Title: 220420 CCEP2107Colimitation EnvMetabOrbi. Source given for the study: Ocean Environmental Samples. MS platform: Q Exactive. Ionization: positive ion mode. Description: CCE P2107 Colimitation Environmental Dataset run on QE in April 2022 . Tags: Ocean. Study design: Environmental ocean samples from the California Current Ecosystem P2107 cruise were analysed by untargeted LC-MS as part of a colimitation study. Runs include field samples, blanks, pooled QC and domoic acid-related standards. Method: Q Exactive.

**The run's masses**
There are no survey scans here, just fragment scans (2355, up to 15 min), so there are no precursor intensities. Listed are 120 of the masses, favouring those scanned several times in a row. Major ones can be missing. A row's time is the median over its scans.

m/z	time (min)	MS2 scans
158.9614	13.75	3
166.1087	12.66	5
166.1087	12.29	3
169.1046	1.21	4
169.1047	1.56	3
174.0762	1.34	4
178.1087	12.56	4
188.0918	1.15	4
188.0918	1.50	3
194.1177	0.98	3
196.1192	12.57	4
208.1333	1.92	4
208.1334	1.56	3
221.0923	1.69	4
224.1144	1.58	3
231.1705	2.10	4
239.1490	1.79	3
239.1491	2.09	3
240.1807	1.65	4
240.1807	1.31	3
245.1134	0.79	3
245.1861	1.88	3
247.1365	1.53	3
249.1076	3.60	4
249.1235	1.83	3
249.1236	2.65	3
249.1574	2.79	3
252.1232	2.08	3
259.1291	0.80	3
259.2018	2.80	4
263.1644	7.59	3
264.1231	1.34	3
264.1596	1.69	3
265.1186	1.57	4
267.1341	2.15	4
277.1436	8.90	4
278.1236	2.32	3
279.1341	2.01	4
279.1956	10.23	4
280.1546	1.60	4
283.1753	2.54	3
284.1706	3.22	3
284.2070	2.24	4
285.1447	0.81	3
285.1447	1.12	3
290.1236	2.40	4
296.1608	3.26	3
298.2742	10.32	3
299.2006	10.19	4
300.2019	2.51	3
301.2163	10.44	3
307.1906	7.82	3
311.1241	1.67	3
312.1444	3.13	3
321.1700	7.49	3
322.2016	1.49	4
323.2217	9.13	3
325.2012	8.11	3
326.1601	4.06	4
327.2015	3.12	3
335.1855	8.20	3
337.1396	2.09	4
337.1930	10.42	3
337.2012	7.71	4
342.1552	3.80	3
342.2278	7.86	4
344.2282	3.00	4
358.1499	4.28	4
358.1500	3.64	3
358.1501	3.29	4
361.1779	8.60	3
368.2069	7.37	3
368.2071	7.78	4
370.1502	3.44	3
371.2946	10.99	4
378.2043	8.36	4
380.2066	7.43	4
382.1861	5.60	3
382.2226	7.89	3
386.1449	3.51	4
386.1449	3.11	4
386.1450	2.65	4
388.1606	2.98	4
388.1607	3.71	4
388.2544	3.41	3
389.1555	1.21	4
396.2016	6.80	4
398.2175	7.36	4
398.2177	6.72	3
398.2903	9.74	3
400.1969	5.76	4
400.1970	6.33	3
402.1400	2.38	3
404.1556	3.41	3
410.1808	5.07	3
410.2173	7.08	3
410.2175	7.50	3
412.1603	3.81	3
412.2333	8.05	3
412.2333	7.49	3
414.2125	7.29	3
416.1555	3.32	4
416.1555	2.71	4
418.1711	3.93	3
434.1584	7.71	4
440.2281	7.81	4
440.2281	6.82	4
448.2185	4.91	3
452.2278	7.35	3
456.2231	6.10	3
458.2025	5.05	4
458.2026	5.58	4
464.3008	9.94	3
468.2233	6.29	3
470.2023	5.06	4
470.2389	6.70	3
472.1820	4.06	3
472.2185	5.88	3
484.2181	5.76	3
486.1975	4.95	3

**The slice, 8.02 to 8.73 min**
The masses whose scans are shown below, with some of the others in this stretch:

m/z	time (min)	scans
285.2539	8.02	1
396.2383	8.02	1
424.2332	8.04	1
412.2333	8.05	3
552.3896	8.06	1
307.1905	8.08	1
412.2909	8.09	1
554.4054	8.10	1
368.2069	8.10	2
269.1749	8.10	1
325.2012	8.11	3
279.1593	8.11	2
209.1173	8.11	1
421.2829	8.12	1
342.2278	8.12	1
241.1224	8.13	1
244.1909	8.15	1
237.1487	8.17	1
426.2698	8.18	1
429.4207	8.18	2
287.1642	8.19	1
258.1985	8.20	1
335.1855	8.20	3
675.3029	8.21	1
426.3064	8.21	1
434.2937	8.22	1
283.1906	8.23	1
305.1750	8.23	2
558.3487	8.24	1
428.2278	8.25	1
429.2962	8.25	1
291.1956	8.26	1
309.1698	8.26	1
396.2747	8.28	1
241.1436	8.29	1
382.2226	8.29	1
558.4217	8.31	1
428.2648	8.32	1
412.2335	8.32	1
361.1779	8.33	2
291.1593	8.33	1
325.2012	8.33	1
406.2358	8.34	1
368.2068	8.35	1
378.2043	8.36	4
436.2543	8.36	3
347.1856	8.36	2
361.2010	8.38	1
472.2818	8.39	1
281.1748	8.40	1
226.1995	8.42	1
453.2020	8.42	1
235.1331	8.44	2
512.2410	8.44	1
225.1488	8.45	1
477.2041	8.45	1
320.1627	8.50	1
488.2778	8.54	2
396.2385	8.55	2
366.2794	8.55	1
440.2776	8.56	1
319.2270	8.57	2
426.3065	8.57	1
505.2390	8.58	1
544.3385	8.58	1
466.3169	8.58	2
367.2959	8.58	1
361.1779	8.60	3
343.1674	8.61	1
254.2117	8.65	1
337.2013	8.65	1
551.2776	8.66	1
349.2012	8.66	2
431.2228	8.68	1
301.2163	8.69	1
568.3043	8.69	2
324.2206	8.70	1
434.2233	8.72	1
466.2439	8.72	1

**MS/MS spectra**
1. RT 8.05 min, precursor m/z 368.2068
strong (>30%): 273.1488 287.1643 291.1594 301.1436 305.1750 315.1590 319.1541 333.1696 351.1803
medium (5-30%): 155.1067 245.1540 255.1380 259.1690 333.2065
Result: Composition C19H30NO6+; not identified further. Estimated probability 1.00.
Fragment ions: 155.1067: C9H15O2+ | 245.1540: C16H21O2+ | 255.1380: C17H19O2+ | 259.1690: C17H23O2+ | 273.1488: C17H21O3+ | 287.1643: C18H23O3+ | 291.1594: C17H23O4+ | 301.1436: C18H21O4+ | 305.1750: C18H25O4+ | 315.1590: C19H23O4+ | 319.1541: C18H23O5+ | 333.1696: C19H25O5+ | 351.1803: C19H27O6+

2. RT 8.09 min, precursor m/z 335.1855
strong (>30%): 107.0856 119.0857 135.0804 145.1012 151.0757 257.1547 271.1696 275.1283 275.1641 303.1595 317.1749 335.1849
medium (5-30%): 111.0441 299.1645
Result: Composition C19H27O5+; not identified further. Estimated probability 1.00.
Fragment ions: 107.0856: C8H11+ | 111.0441: C6H7O2+ | 119.0857: C9H11+ | 135.0804: C9H11O+ | 145.1012: C11H13+ | 151.0757: C9H11O2+ | 257.1547: C17H21O2+ | 271.1696: C18H23O2+ | 275.1283: C16H19O4+ | 275.1641: C17H23O3+ | 299.1645: C19H23O3+ | 303.1595: C18H23O4+ | 317.1749: C19H25O4+ | 335.1849: C19H27O5+ (precursor)

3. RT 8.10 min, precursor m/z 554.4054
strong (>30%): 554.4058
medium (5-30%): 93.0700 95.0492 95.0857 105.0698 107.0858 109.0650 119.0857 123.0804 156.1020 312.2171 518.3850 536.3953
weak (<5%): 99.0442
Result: Composition C31H56NO7+; not identified further. Estimated probability 0.91.
Fragment ions: 93.0700: C7H9+ | 95.0492: C6H7O+ | 95.0857: C7H11+ | 99.0442: C5H7O2+ | 105.0698: C8H9+ | 107.0858: C8H11+ | 109.0650: C7H9O+ | 119.0857: C9H11+ | 123.0804: C8H11O+ | 156.1020: C8H14NO2+ | 312.2171: C17H30NO4+ | 518.3850: C31H52NO5+ | 536.3953: C31H54NO6+ | 554.4058: C31H56NO7+ (precursor)

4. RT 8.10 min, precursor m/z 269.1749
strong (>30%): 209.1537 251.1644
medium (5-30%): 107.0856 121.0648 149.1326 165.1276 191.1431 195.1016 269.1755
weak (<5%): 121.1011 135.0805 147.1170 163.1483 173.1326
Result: C15H25O4+; most likely C15H24O4 as [M+H]+. No structure assigned. Estimated probability 0.93.
Fragment ions: 107.0856: C8H11+ | 121.0648: C8H9O+ | 149.1326: C11H17+ | 163.1483: C12H19+ | 165.1276: C11H17O+ | 173.1326: C13H17+ | 191.1431: C13H19O+ | 195.1016: C11H15O3+ | 209.1537: C13H21O2+ | 251.1644: C15H23O3+ | 269.1755: C15H25O4+ (precursor)

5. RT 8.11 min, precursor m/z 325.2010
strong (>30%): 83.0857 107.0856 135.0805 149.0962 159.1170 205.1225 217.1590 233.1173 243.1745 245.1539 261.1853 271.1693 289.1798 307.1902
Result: Composition C18H29O5+; not identified further. Estimated probability 1.00.
Fragment ions: 83.0857: C6H11+ | 107.0856: C8H11+ | 135.0805: C9H11O+ | 149.0962: C10H13O+ | 159.1170: C12H15+ | 205.1225: C13H17O2+ | 217.1590: C15H21O+ | 243.1745: C17H23O+ | 245.1539: C16H21O2+ | 261.1853: C17H25O2+ | 271.1693: C18H23O2+ | 289.1798: C18H25O3+ | 307.1902: C18H27O4+

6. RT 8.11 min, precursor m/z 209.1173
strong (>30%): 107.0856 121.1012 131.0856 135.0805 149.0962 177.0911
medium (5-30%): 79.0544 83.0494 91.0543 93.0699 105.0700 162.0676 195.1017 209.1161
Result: Composition C12H17O3+; not identified further. Estimated probability 1.00.
Fragment ions: 79.0544: C6H7+ | 83.0494: C5H7O+ | 91.0543: C7H7+ | 93.0699: C7H9+ | 105.0700: C8H9+ | 107.0856: C8H11+ | 121.1012: C9H13+ | 131.0856: C10H11+ | 135.0805: C9H11O+ | 149.0962: C10H13O+ | 177.0911: C11H13O2+ | 195.1017: C11H15O3+ | 209.1161: C12H17O3+ (precursor)

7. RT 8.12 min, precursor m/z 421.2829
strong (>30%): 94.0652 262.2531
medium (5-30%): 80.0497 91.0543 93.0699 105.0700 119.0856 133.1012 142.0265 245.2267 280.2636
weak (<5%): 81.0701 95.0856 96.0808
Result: C20H42N2O5P+; most likely C20H41N2O5P as [M+H]+. No structure assigned. Estimated probability 0.98. Class: Organic phosphoric acids and derivatives.
Possible structures for C20H41N2O5P [M+H]+ (probability): 0.16 CCCCCCCCCC=CCCC=CC(O)C(N)COP(=O)(O)OCCN (in silico) | 0.84 not listed
Fragment ions: 80.0497: C5H6N+ | 81.0701: C6H9+ | 91.0543: C7H7+ | 93.0699: C7H9+ | 94.0652: C6H8N+ | 95.0856: C7H11+ | 96.0808: C6H10N+ | 105.0700: C8H9+ | 119.0856: C9H11+ | 133.1012: C10H13+ | 142.0265: C2H9NO4P+ | 245.2267: C18H29+ | 262.2531: C18H32N+ | 280.2636: C18H34NO+

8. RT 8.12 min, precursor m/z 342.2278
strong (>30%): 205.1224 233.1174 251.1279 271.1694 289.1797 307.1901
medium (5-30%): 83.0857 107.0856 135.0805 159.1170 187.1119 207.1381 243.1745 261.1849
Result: C18H32NO5+; most likely C18H28O5 as [M+NH4]+. No structure assigned. Estimated probability 0.99.
Fragment ions: 83.0857: C6H11+ | 107.0856: C8H11+ | 135.0805: C9H11O+ | 159.1170: C12H15+ | 187.1119: C13H15O+ | 207.1381: C13H19O2+ | 243.1745: C17H23O+ | 261.1849: C17H25O2+ | 271.1694: C18H23O2+ | 289.1797: C18H25O3+ | 307.1901: C18H27O4+

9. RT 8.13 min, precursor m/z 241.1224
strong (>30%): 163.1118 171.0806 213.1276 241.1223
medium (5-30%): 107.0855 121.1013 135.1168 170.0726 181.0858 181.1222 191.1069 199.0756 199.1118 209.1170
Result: Composition C16H17O2+; not identified further. Estimated probability 1.00.
Fragment ions: 107.0855: C8H11+ | 121.1013: C9H13+ | 170.0726: C12H10O+• | 171.0806: C12H11O+ | 191.1069: C12H15O2+ | 199.0756: C13H11O2+ | 199.1118: C14H15O+ | 213.1276: C15H17O+ | 241.1223: C16H17O2+ (precursor)

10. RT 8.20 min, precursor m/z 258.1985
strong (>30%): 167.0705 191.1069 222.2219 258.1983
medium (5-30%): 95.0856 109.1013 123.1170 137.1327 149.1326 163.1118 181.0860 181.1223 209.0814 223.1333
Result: Neutral losses: HCl to 222.2219. Small ions: 149.1326 C11H17+, 137.1327 C10H17+, 123.1170 C9H15+, 109.1013 C8H13+, 95.0856 C7H11+.

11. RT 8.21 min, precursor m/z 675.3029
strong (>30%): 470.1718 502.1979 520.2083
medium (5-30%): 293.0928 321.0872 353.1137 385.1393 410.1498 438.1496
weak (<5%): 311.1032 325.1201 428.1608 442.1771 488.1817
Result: Ranked ion formulas (unconfirmed): C36H43N4O9+ 0.11.

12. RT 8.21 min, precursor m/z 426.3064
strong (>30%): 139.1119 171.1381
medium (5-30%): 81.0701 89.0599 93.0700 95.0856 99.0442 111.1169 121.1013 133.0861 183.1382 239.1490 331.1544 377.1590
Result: C20H44NO8+; most likely C20H40O8 as [M+NH4]+. No structure assigned. Estimated probability 0.89.
Fragment ions: 81.0701: C6H9+ | 89.0599: C4H9O2+ | 93.0700: C7H9+ | 95.0856: C7H11+ | 99.0442: C5H7O2+ | 111.1169: C8H15+ | 121.1013: C9H13+ | 133.0861: C6H13O3+ | 139.1119: C9H15O+ | 171.1381: C10H19O2+ | 183.1382: C11H19O2+ | 239.1490: C10H23O6+

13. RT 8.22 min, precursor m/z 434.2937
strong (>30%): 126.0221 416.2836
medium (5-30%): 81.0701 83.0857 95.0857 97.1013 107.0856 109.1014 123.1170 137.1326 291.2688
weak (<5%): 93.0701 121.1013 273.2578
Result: Tentatively the lipid FA 20:1;O amide of taurine (C22H43NO5S, [M+H]+). Estimated probability 0.78.
Fragment ions: 81.0701: C6H9+ | 83.0857: C6H11+ | 93.0701: C7H9+ | 95.0857: C7H11+ | 97.1013: C7H13+ | 107.0856: C8H11+ | 109.1014: C8H13+ | 121.1013: C9H13+ | 123.1170: C9H15+ | 126.0221: C2H8NO3S+ | 137.1326: C10H17+ | 273.2578: C20H33+ | 291.2688: C20H35O+ | 416.2836: C22H42NO4S+

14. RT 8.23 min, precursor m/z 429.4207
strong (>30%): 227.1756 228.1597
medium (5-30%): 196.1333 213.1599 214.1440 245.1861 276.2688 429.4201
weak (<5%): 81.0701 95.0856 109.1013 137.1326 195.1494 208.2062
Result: Tentative composition C29H53N2+. Much of the strong signal is not assigned to this ion.

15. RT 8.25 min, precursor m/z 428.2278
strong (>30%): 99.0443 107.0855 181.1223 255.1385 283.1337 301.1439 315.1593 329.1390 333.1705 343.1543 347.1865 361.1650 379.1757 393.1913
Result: Ranked ion formulas (unconfirmed): C21H34NO8+ 0.80. If right, neutral C21H30O8, [M+NH4]+. If C21H34NO8+: fragment formulas: 393.1913 C21H29O7+, 379.1757 C20H27O7+, 361.1650 C20H25O6+, 347.1865 C20H27O5+, 343.1543 C20H23O5+, 333.1705 C19H25O5+, 329.1390 C19H21O5+, 315.1593 C19H23O4+, 301.1439 C18H21O4+, 283.1337 C18H19O3+, 181.1223 C11H17O2+, 107.0855 C8H11+, 99.0443 C5H7O2+. Neutral losses: H2O + NH3 to 393.1913.

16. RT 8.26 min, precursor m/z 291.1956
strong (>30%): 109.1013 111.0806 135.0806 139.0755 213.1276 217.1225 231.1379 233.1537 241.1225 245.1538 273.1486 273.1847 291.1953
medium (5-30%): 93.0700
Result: Composition C18H27O3+; not identified further. Estimated probability 0.98.
Fragment ions: 93.0700: C7H9+ | 109.1013: C8H13+ | 111.0806: C7H11O+ | 135.0806: C9H11O+ | 139.0755: C8H11O2+ | 213.1276: C15H17O+ | 217.1225: C14H17O2+ | 231.1379: C15H19O2+ | 233.1537: C15H21O2+ | 245.1538: C16H21O2+ | 273.1847: C18H25O2+ | 291.1953: C18H27O3+ (precursor)

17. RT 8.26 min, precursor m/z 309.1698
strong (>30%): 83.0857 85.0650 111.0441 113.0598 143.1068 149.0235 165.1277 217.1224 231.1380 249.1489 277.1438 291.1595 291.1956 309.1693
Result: C17H25O5+; most likely C17H24O5 as [M+H]+. No structure assigned. Estimated probability 0.83.
Fragment ions: 83.0857: C6H11+ | 85.0650: C5H9O+ | 111.0441: C6H7O2+ | 113.0598: C6H9O2+ | 143.1068: C8H15O2+ | 149.0235: C8H5O3+ | 165.1277: C11H17O+ | 217.1224: C14H17O2+ | 231.1380: C15H19O2+ | 249.1489: C15H21O3+ | 277.1438: C16H21O4+ | 291.1595: C17H23O4+ | 309.1693: C17H25O5+ (precursor)

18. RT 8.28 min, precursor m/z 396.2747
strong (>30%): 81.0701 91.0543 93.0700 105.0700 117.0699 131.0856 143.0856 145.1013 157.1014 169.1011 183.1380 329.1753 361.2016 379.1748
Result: C22H38NO5+; most likely C22H34O5 as [M+NH4]+. No structure assigned. Estimated probability 0.90.
Fragment ions: 81.0701: C6H9+ | 91.0543: C7H7+ | 93.0700: C7H9+ | 105.0700: C8H9+ | 117.0699: C9H9+ | 131.0856: C10H11+ | 143.0856: C11H11+ | 145.1013: C11H13+ | 157.1014: C12H13+ | 169.1011: C13H13+ | 183.1380: C11H19O2+

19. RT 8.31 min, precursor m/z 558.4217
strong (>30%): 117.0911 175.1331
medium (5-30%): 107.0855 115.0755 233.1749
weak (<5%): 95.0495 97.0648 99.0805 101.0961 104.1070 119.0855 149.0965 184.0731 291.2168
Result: Tentatively PPG (9), CC(O)COC(C)COC(C)COC(C)COC(C)COC(C)COC(C)COC(C)COC(C)CO (C27H56O10, [M+NH4]+). Estimated probability 0.64. Class: Organooxygen compounds.
Possible structures for C27H56O10 [M+NH4]+ (probability): 0.64 PPG (9), CC(O)COC(C)COC(C)COC(C)COC(C)COC(C)COC(C)COC(C)COC(C)CO | 0.36 not listed
Fragment ions: 97.0648: C6H9O+ | 99.0805: C6H11O+ | 101.0961: C6H13O+ | 107.0855: C8H11+ | 115.0755: C6H11O2+ | 117.0911: C6H13O2+ | 119.0855: C9H11+ | 175.1331: C9H19O3+ | 233.1749: C12H25O4+

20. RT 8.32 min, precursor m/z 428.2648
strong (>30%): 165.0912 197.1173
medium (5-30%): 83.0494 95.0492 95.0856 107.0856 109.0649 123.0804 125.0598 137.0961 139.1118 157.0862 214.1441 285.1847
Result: C22H38NO7+; most likely C22H37NO7 as [M+H]+. No structure assigned. Estimated probability 0.89.
Fragment ions: 83.0494: C5H7O+ | 95.0492: C6H7O+ | 95.0856: C7H11+ | 107.0856: C8H11+ | 109.0649: C7H9O+ | 123.0804: C8H11O+ | 125.0598: C7H9O2+ | 137.0961: C9H13O+ | 139.1118: C9H15O+ | 157.0862: C8H13O3+ | 165.0912: C10H13O2+ | 197.1173: C11H17O3+ | 214.1441: C11H20NO3+ | 285.1847: C19H25O2+

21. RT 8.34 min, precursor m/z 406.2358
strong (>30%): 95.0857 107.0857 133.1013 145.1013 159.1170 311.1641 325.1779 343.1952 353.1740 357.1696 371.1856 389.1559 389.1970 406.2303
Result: Small ions: 159.1170 C12H15+, 145.1013 C11H13+, 133.1013 C10H13+, 107.0857 C8H11+, 95.0857 C7H11+.

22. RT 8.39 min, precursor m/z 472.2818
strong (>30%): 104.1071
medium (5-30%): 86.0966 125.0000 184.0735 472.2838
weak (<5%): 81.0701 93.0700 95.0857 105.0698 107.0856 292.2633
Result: Ranked ion formulas (unconfirmed): C24H43NO6P+ 0.24. Small ions: 104.1071 C5H14NO+, 86.0966 C5H12N+.

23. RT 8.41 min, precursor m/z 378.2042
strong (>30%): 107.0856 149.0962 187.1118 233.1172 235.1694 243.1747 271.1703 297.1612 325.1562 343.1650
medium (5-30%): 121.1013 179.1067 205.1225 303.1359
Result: Tentative composition C18H33ClNO5+. Estimated probability 0.76.
Fragment ions: 107.0856: C8H11+ | 121.1013: C9H13+ | 149.0962: C10H13O+ | 179.1067: C11H15O2+ | 187.1118: C13H15O+ | 205.1225: C13H17O2+ | 235.1694: C15H23O2+ | 243.1747: C17H23O+ | 297.1612: C17H26ClO2+ | 303.1359: C15H24ClO4+ | 325.1562: C18H26ClO3+

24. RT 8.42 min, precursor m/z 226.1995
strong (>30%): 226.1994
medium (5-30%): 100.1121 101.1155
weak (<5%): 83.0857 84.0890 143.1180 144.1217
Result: [M+H]+ of C13H24N2O: Dicyclohexylurea, O=C(NC1CCCCC1)NC1CCCCC1. Estimated probability 0.91. Class: Organic carbonic acids and derivatives. The selected precursor is its M+1 isotope peak.

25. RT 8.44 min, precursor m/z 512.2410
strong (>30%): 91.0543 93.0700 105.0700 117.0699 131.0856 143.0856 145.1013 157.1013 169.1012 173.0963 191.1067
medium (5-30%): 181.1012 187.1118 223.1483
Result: Ranked ion formulas (unconfirmed): C25H39NO8P+ 0.72. If right, neutral C25H38NO8P, [M+H]+. If C25H39NO8P+: peaks explained: 223.1483 C17H19+, 191.1067 C12H15O2+, 187.1118 C13H15O+, 181.1012 C14H13+, 173.0963 C12H13O+, 169.1012 C13H13+, 157.1013 C12H13+, 145.1013 C11H13+, 143.0856 C11H11+, 131.0856 C10H11+, 117.0699 C9H9+, 105.0700 C8H9+, 93.0700 C7H9+, 91.0543 C7H7+.

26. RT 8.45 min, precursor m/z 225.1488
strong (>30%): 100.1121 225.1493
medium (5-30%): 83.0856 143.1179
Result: Composition C13H21O3+; not identified further. This scan alone may not settle the call.

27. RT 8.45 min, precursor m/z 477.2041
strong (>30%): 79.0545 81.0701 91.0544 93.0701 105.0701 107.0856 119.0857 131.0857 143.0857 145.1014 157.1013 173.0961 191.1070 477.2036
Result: Ranked ion formulas (unconfirmed): C25H34O7P+ 0.38. Small ions: 157.1013 C12H13+, 145.1014 C11H13+, 143.0857 C11H11+, 131.0857 C10H11+, 119.0857 C9H11+, 107.0856 C8H11+, 105.0701 C8H9+, 93.0701 C7H9+, 91.0544 C7H7+, 81.0701 C6H9+, 79.0545 C6H7+.

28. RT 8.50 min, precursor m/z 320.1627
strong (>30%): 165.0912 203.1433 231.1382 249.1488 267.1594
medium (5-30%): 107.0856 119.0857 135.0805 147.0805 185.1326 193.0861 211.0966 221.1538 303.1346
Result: Tentative composition C15H27ClNO4+. Estimated probability 0.75.
Fragment ions: 107.0856: C8H11+ | 119.0857: C9H11+ | 135.0805: C9H11O+ | 147.0805: C10H11O+ | 165.0912: C10H13O2+ | 185.1326: C14H17+ | 203.1433: C14H19O+ | 221.1538: C14H21O2+

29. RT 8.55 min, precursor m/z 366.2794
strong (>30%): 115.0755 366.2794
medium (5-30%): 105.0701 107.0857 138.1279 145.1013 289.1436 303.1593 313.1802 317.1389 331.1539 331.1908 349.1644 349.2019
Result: Tentative composition C25H36NO+. This scan alone may not settle the call. Much of the strong signal is not assigned to this ion.

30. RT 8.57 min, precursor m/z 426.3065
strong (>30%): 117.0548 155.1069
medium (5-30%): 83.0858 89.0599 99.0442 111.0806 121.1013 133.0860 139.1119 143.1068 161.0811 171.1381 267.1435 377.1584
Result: C20H44NO8+; most likely C20H40O8 as [M+NH4]+. No structure assigned. Estimated probability 0.89.
Fragment ions: 83.0858: C6H11+ | 89.0599: C4H9O2+ | 99.0442: C5H7O2+ | 111.0806: C7H11O+ | 117.0548: C5H9O3+ | 121.1013: C9H13+ | 133.0860: C6H13O3+ | 139.1119: C9H15O+ | 143.1068: C8H15O2+ | 155.1069: C9H15O2+ | 161.0811: C7H13O4+ | 171.1381: C10H19O2+ | 267.1435: C11H23O7+

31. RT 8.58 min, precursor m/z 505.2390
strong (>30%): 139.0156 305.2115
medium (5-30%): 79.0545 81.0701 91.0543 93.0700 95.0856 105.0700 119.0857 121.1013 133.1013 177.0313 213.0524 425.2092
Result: Small ions: 133.1013 C10H13+, 121.1013 C9H13+, 119.0857 C9H11+, 105.0700 C8H9+, 95.0856 C7H11+, 93.0700 C7H9+, 91.0543 C7H7+, 81.0701 C6H9+, 79.0545 C6H7+.

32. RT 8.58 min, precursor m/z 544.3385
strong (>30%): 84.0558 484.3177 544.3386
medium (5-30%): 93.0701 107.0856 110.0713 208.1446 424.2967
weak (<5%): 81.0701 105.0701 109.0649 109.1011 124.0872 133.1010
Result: C30H46N3O6+; most likely C30H45N3O6 as [M+H]+. No structure assigned. Estimated probability 0.85.
Fragment ions: 81.0701: C6H9+ | 84.0558: C3H6N3+ | 93.0701: C7H9+ | 105.0701: C8H9+ | 107.0856: C8H11+ | 109.0649: C7H9O+ | 109.1011: C8H13+ | 110.0713: C5H8N3+ | 124.0872: C6H10N3+ | 133.1010: C10H13+ | 208.1446: C11H18N3O+ | 424.2967: C26H38N3O2+ | 484.3177: C28H42N3O4+ | 544.3386: C30H46N3O6+ (precursor)

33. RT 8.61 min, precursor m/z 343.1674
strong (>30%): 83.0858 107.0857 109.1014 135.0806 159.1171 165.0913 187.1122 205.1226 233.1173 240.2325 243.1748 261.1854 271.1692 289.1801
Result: Small ions: 165.0913 C10H13O2+, 159.1171 C12H15+, 135.0806 C9H11O+, 109.1014 C8H13+, 107.0857 C8H11+, 83.0858 C6H11+.

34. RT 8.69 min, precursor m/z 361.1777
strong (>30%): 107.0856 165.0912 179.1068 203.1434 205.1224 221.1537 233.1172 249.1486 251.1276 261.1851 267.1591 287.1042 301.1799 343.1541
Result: Tentative composition C18H30ClO5+. This ion alone may not settle the call. Estimated probability 0.62.
Fragment ions: 107.0856: C8H11+ | 165.0912: C10H13O2+ | 179.1068: C11H15O2+ | 221.1537: C14H21O2+ | 249.1486: C15H21O3+ | 261.1851: C17H25O2+ | 267.1591: C15H23O4+ | 287.1042: C14H20ClO4+

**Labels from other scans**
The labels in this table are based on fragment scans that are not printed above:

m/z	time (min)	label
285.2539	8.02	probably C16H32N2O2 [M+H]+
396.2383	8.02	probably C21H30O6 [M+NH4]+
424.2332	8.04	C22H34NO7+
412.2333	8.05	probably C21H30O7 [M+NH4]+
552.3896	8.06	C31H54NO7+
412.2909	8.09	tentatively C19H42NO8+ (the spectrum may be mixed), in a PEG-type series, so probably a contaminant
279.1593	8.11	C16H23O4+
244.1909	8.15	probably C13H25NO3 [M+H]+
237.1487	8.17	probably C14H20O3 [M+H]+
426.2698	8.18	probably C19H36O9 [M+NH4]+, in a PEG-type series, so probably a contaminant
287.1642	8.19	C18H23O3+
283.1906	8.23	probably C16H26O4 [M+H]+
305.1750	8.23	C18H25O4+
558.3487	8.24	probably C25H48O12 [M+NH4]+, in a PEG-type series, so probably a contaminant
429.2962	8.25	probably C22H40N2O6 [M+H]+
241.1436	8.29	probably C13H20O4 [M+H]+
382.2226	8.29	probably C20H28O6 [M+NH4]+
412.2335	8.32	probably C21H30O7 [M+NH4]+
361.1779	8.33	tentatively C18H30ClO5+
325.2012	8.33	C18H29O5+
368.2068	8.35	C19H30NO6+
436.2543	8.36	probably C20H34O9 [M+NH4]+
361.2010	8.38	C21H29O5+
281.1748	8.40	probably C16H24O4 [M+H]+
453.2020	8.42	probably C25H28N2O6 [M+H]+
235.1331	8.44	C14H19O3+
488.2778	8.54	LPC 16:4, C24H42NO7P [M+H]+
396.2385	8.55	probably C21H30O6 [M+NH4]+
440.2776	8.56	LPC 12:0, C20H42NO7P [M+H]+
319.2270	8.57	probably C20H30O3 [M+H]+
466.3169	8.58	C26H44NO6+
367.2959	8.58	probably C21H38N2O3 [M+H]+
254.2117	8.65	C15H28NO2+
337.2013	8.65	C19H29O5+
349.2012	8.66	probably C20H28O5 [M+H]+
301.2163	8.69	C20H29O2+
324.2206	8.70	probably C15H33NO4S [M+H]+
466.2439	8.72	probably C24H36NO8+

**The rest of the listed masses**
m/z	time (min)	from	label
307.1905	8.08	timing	probably [M+H-H2O]+ of the molecule that gives 342.2278 (C18H28O5)
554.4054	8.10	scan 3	C31H56NO7+
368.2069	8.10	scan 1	C19H30NO6+
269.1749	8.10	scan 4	probably C15H24O4 [M+H]+
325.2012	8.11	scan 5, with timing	probably [M+H]+ of the molecule that gives 342.2278 (C18H28O5)
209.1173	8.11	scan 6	C12H17O3+
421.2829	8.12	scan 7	probably C20H41N2O5P [M+H]+
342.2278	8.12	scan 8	probably C18H28O5 [M+NH4]+
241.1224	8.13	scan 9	C16H17O2+
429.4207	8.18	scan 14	tentatively C29H53N2+ (the spectrum may be mixed)
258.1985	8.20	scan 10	unlabelled
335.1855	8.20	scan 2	C19H27O5+
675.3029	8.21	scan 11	unlabelled
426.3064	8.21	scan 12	probably C20H40O8 [M+NH4]+
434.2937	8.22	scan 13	tentatively FA 20:1;O amide of taurine, C22H43NO5S [M+H]+
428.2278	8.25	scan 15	unlabelled
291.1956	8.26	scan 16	C18H27O3+
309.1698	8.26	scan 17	probably C17H24O5 [M+H]+
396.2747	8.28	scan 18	probably C22H34O5 [M+NH4]+
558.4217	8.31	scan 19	tentatively PPG (9), C27H56O10 [M+NH4]+, usually a lab contaminant
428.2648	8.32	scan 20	probably C22H37NO7 [M+H]+
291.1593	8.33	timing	probably [M+H-H2O]+ of the molecule that gives 309.1698 (C17H24O5)
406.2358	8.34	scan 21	unlabelled
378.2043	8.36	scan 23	tentatively C18H33ClNO5+
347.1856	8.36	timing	probably [M+H-H2O]+ of the molecule that gives 382.2226 (C20H28O6)
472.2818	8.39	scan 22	unlabelled
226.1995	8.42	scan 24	perhaps an isotope peak of C13H25N2O+
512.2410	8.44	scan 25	unlabelled
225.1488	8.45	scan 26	probably C13H21O3+
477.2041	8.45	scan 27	unlabelled
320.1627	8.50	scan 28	tentatively C15H27ClNO4+
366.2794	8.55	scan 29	tentatively C25H36NO+ (the spectrum may be mixed)
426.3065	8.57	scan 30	probably C20H40O8 [M+NH4]+
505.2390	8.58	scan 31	unlabelled
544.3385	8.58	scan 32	probably C30H45N3O6 [M+H]+
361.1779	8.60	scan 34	tentatively C18H30ClO5+
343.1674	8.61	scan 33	unlabelled
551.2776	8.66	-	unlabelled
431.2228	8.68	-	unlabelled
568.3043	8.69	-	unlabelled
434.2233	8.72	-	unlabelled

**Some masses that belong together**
- At 8.12 min, 3 masses probably come from one molecule, C18H28O5: 342.2278 [M+NH4]+, 325.2012 [M+H]+ and 307.1905 [M+H-H2O]+.
- At 8.26 min, 2 masses probably come from one molecule, C17H24O5: 309.1698 [M+H]+ and 291.1593 [M+H-H2O]+.
- At 8.29 min, 2 masses probably come from one molecule, C20H28O6: 382.2226 [M+NH4]+ and 347.1856 [M+H-H2O]+.